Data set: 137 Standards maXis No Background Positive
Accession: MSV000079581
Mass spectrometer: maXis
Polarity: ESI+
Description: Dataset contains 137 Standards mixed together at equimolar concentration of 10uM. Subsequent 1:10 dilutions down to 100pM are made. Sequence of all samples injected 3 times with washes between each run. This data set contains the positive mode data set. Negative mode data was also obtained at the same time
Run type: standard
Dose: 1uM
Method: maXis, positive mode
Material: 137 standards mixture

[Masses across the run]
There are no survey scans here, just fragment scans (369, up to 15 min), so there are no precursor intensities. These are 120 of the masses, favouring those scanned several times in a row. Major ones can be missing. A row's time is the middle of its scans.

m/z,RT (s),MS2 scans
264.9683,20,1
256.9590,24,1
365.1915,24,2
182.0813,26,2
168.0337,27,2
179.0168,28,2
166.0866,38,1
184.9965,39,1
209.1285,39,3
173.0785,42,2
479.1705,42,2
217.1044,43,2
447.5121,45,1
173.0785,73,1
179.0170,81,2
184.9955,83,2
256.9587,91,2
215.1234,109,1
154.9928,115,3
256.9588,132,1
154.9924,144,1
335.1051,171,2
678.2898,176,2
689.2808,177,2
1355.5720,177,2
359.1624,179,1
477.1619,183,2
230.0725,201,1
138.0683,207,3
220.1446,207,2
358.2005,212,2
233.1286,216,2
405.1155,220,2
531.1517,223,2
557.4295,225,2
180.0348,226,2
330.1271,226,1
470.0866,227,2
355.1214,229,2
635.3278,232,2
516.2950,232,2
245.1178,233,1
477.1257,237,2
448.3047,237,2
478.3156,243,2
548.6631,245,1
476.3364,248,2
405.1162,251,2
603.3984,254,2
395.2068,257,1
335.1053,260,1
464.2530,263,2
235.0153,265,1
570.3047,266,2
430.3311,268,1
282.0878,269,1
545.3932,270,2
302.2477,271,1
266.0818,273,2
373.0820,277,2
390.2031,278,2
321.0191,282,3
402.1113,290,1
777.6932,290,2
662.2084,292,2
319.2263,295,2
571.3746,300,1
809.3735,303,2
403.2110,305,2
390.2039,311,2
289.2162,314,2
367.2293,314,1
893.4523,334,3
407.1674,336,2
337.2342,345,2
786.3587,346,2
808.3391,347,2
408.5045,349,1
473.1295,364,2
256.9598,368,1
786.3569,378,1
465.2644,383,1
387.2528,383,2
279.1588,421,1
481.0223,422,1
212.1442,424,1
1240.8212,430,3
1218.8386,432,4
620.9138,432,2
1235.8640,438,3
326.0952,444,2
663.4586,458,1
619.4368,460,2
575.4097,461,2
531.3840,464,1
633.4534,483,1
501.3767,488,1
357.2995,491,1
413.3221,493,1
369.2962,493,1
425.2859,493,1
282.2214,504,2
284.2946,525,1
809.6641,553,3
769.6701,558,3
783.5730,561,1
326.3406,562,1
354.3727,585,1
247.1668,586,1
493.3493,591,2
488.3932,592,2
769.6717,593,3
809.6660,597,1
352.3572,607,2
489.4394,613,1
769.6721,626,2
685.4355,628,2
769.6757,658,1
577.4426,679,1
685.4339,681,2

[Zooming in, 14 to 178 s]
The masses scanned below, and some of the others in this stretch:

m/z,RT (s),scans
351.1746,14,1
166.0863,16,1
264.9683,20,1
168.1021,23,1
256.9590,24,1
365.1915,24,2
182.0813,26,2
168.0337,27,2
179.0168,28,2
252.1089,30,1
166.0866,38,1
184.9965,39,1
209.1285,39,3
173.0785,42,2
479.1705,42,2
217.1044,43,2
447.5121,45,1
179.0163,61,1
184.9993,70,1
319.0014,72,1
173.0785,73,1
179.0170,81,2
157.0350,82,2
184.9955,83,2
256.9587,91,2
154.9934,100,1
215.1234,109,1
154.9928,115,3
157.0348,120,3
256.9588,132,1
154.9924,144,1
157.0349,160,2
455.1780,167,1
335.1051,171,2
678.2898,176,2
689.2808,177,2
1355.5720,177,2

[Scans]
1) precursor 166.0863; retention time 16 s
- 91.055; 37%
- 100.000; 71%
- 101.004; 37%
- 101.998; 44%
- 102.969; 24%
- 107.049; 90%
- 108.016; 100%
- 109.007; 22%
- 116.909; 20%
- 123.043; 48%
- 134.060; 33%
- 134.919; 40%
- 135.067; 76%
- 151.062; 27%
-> The ion is C9H12NO2+. This scan alone may not settle the call.

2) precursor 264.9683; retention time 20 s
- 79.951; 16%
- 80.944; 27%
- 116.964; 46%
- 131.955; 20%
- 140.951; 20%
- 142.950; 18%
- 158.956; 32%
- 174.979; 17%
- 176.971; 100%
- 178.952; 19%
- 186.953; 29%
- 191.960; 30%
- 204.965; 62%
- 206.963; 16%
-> Reads as inorganic or metal-containing ion. Confidence 0.65.

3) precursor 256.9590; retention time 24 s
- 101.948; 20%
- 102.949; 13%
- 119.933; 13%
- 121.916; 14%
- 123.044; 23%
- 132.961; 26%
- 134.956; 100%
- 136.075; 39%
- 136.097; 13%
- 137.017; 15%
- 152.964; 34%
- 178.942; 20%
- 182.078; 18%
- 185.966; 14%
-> Reads as inorganic or metal-containing ion. Confidence 0.65.

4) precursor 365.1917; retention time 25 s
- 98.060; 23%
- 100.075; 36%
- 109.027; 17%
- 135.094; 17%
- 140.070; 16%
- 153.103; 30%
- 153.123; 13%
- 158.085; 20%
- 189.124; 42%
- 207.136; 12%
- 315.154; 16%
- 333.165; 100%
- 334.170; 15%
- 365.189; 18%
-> Best ion formula, uncertain: C15H29N2O8+. This scan alone may not settle the call. Confidence 0.69.
Assigned peaks: 365.189 precursor; 333.165 C14H25N2O7+ (loss of CH4O); 315.154 C14H23N2O6+; 189.124 C8H17N2O3+; 153.103 C8H13N2O+; 140.070 C7H10NO2+; 109.027 C6H5O2+; 100.075 C5H10NO+; 98.060 C5H8NO+

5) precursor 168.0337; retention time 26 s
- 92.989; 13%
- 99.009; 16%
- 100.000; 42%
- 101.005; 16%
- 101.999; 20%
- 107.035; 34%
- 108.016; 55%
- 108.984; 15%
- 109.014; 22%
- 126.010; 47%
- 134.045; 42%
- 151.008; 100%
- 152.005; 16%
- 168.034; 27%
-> Best ion formula, uncertain: C5H6N5S+. The call may need more than this one scan. Much of the strong signal is not assigned to this ion.

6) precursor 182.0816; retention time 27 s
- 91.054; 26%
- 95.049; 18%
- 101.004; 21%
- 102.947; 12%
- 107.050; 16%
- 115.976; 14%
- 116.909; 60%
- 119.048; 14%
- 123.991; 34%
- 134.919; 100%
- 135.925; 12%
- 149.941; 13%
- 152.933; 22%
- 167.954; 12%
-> Best ion formula, uncertain: C9H12NO3+. Much of the strong signal is not assigned to this ion.

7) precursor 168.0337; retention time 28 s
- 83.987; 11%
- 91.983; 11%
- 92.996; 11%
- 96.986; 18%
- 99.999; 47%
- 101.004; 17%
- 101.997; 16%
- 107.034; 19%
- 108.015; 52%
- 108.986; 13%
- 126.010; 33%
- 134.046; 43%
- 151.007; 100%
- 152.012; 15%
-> Best ion formula, uncertain: C5H6N5S+. The call may need more than this one scan. Confidence 0.67.
Assigned peaks: 151.007 C5H3N4S+ (loss of NH3); 134.046 C5H4N5+ (loss of H2S); 108.986 C4HN2S+ (loss of CH5N3); 107.034 C4H3N4+ (loss of CH3NS); 96.986 C3HN2S+ (loss of C2H5N3)
Possible structures for C5H5N5S [M+H]+ (probability): 54% 6-Thioguanine, Nc1nc(=S)c2[nH]cnc2[nH]1; 46% something else

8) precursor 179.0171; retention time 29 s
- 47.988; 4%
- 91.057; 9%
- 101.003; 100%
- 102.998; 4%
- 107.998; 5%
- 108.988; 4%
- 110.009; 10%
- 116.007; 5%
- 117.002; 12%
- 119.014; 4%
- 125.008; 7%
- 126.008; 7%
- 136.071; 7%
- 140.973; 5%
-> Best ion formula, uncertain: C4H12NaO2S2+. Another ion of the same compound would help confirm this. Confidence 0.87.
Assigned peaks: 125.008 C3H9OS2+ (loss of CH3NaO); 101.003 C2H6NaOS+ (loss of C2H6OS); 91.057 C4H11S+ (loss of HNaO2S)

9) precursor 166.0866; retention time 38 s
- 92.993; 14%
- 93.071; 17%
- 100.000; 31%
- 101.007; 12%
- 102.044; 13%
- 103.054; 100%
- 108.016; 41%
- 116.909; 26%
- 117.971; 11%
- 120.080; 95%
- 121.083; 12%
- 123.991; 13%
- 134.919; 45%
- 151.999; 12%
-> Ion C9H12NO2+, likely [M+H]+ of C9H11NO2; structure open. Much of the strong signal is not assigned to this ion.

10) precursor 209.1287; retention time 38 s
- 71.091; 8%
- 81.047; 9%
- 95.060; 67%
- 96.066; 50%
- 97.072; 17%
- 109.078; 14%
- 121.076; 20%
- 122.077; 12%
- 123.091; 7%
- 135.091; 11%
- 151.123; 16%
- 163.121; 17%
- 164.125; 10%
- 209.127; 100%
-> The ion is C11H17N2O2+.

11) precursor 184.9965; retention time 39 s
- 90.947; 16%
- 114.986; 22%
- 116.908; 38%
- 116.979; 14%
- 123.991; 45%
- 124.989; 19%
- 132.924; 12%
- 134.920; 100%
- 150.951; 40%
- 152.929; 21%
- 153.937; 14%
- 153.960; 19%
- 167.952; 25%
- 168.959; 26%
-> Reads as inorganic or metal-containing ion. Confidence 0.80.

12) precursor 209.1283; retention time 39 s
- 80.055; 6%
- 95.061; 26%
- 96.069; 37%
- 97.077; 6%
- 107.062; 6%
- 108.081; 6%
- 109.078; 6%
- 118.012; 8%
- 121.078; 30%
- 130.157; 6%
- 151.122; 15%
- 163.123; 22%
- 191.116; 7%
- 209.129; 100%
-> The ion is C11H17N2O2+.

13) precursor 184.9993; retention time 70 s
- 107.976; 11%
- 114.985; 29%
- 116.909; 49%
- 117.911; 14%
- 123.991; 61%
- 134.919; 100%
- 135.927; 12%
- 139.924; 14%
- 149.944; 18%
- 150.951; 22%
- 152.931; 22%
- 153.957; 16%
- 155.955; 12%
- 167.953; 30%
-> Reads as inorganic or metal-containing ion. Confidence 0.65.

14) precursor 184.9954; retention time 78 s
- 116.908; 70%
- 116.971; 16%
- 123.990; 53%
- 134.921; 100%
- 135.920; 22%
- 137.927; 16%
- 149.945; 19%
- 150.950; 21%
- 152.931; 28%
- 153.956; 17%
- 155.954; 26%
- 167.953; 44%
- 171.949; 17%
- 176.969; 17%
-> Reads as inorganic or metal-containing ion. Confidence 0.80.

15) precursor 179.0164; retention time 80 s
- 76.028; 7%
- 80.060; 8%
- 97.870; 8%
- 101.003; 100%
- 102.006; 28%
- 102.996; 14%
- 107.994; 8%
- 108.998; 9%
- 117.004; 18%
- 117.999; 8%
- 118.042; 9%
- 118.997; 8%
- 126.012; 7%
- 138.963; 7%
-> Best ion formula, uncertain: C4H12NaO2S2+. Another ion of the same compound would help confirm this. Confidence 0.54.
Assigned peaks: 101.003 C2H6NaOS+ (loss of C2H6OS)

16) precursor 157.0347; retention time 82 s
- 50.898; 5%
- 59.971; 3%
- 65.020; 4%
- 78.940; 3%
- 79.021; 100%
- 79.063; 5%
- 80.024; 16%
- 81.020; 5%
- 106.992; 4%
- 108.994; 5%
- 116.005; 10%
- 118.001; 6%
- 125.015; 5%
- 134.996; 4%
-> Best ion formula, uncertain: C4H13O2S2+. The call may need more than this one scan. Confidence 0.80.
Assigned peaks: 79.021 C2H7OS+ (loss of C2H6OS)

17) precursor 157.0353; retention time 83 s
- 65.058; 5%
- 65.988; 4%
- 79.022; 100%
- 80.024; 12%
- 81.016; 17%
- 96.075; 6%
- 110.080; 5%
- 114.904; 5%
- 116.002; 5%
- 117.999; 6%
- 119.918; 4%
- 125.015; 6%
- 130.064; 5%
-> Best ion formula, uncertain: C4H13O2S2+. The call may need more than this one scan. Confidence 0.83.
Assigned peaks: 79.022 C2H7OS+ (loss of C2H6OS)

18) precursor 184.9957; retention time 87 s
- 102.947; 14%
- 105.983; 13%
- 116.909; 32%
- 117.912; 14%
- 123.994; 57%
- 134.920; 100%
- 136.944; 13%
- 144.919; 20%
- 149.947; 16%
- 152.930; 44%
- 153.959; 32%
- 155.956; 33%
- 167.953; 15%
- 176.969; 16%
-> Reads as inorganic or metal-containing ion. Confidence 0.65.

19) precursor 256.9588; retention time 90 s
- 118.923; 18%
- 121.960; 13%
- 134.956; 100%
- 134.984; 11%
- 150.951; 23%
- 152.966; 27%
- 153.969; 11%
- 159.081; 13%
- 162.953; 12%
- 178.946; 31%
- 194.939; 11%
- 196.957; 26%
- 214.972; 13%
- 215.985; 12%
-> Reads as inorganic or metal-containing ion. Confidence 0.65.

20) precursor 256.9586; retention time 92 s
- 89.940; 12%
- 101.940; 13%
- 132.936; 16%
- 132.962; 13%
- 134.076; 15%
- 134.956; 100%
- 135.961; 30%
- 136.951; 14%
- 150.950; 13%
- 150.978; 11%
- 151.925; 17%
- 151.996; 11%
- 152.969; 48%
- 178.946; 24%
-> Reads as inorganic or metal-containing ion. Confidence 0.65.

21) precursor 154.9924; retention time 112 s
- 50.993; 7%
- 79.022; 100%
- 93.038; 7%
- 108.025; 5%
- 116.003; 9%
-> Tentative formulas, best first: C3H8O3PS+, score 0.24.

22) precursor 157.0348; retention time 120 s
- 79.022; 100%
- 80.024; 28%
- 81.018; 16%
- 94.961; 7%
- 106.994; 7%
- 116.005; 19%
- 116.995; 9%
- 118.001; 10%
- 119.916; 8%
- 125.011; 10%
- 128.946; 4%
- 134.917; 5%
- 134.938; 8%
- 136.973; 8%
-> Best ion formula, uncertain: C4H13O2S2+. The call may need more than this one scan. Confidence 0.83.
Assigned peaks: 94.961 CH3OS2+; 79.022 C2H7OS+ (loss of C2H6OS)

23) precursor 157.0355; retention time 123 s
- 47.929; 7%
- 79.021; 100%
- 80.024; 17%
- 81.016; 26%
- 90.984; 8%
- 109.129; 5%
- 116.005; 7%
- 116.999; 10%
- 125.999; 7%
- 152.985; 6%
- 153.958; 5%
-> Best ion formula, uncertain: C4H13O2S2+. The call may need more than this one scan. Confidence 0.67.
Assigned peaks: 79.021 C2H7OS+ (loss of C2H6OS)

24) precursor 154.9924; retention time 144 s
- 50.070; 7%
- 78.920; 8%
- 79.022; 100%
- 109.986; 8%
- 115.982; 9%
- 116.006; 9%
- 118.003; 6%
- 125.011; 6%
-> Tentative formulas, best first: C3H8O3PS+, score 0.12.

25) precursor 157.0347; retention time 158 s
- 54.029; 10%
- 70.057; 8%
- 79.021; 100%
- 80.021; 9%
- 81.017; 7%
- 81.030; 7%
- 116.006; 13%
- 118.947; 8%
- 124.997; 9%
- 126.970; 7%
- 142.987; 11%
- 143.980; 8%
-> The ion is C4H13O2S2+. This scan alone may not settle the call. Confidence 0.93.
Assigned peaks: 79.021 C2H7OS+ (loss of C2H6OS)

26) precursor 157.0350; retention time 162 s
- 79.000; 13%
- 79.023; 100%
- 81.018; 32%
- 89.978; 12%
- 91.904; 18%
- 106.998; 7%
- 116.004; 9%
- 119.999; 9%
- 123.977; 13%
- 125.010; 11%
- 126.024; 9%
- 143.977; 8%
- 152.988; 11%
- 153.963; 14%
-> Best ion formula, uncertain: C4H13O2S2+. The call may need more than this one scan. Much of the strong signal is not assigned to this ion.

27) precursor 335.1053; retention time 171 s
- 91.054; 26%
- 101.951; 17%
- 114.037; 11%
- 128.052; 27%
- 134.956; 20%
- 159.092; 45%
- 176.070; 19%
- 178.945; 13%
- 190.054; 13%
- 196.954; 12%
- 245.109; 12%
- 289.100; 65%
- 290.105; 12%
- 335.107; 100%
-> Tentatively Penicillin G, CC1(C)SC2C(NC(=O)Cc3ccccc3)C(=O)N2C1C(=O)O or a related isomer (C16H18N2O4S, [M+H]+). Confidence 0.58.
Assigned peaks: 335.107 precursor; 289.100 C15H17N2O2S+ (loss of CH2O2); 245.109 C14H17N2S+ (loss of C2H2O4); 176.070 C10H10NO2+; 159.092 C10H11N2+; 128.052 C6H10NS+; 114.037 C5H8NS+; 91.054 C7H7+

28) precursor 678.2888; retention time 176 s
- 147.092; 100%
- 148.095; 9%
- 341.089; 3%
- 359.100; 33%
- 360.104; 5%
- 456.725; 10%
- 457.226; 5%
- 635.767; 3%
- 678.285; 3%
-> Fragments with one fitting formula: 147.092 C9H11N2+. Tentative formulas, best first: C36H41N5NaO7+, score 0.09.

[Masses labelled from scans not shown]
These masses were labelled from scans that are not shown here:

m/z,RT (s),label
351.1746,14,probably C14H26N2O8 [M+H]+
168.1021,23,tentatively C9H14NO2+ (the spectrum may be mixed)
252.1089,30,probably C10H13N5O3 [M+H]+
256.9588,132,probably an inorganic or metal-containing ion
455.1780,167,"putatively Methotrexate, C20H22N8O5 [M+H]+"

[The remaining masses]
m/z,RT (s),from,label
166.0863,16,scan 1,probably C9H12NO2+
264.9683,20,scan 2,probably an inorganic or metal-containing ion
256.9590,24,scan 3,probably an inorganic or metal-containing ion
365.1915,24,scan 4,tentatively C15H29N2O8+
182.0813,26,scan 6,tentatively C9H12NO3+ (the spectrum may be mixed)
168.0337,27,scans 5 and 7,tentatively C5H6N5S+ (the spectrum may be mixed)
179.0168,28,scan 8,tentatively C4H12NaO2S2+
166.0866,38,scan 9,probably C9H11NO2 [M+H]+ (the spectrum may be mixed)
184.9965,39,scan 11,probably an inorganic or metal-containing ion
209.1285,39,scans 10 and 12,probably C11H17N2O2+
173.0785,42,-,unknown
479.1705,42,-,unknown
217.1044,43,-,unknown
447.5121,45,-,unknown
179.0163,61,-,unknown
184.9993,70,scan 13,probably an inorganic or metal-containing ion
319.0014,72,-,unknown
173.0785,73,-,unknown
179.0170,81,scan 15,tentatively C4H12NaO2S2+
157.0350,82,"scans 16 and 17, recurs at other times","tentatively C4H13O2S2+ (perhaps background, or a peak's tail)"
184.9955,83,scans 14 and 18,probably an inorganic or metal-containing ion
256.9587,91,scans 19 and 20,probably an inorganic or metal-containing ion
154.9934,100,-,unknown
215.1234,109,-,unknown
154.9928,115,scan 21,unknown
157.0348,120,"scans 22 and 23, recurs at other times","tentatively C4H13O2S2+ (perhaps background, or a peak's tail)"
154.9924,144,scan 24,unknown
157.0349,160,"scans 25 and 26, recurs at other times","probably C4H13O2S2+ (perhaps background, or a peak's tail)"
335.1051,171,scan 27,"tentatively Penicillin G or an isomer, C16H18N2O4S [M+H]+"
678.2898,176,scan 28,unknown
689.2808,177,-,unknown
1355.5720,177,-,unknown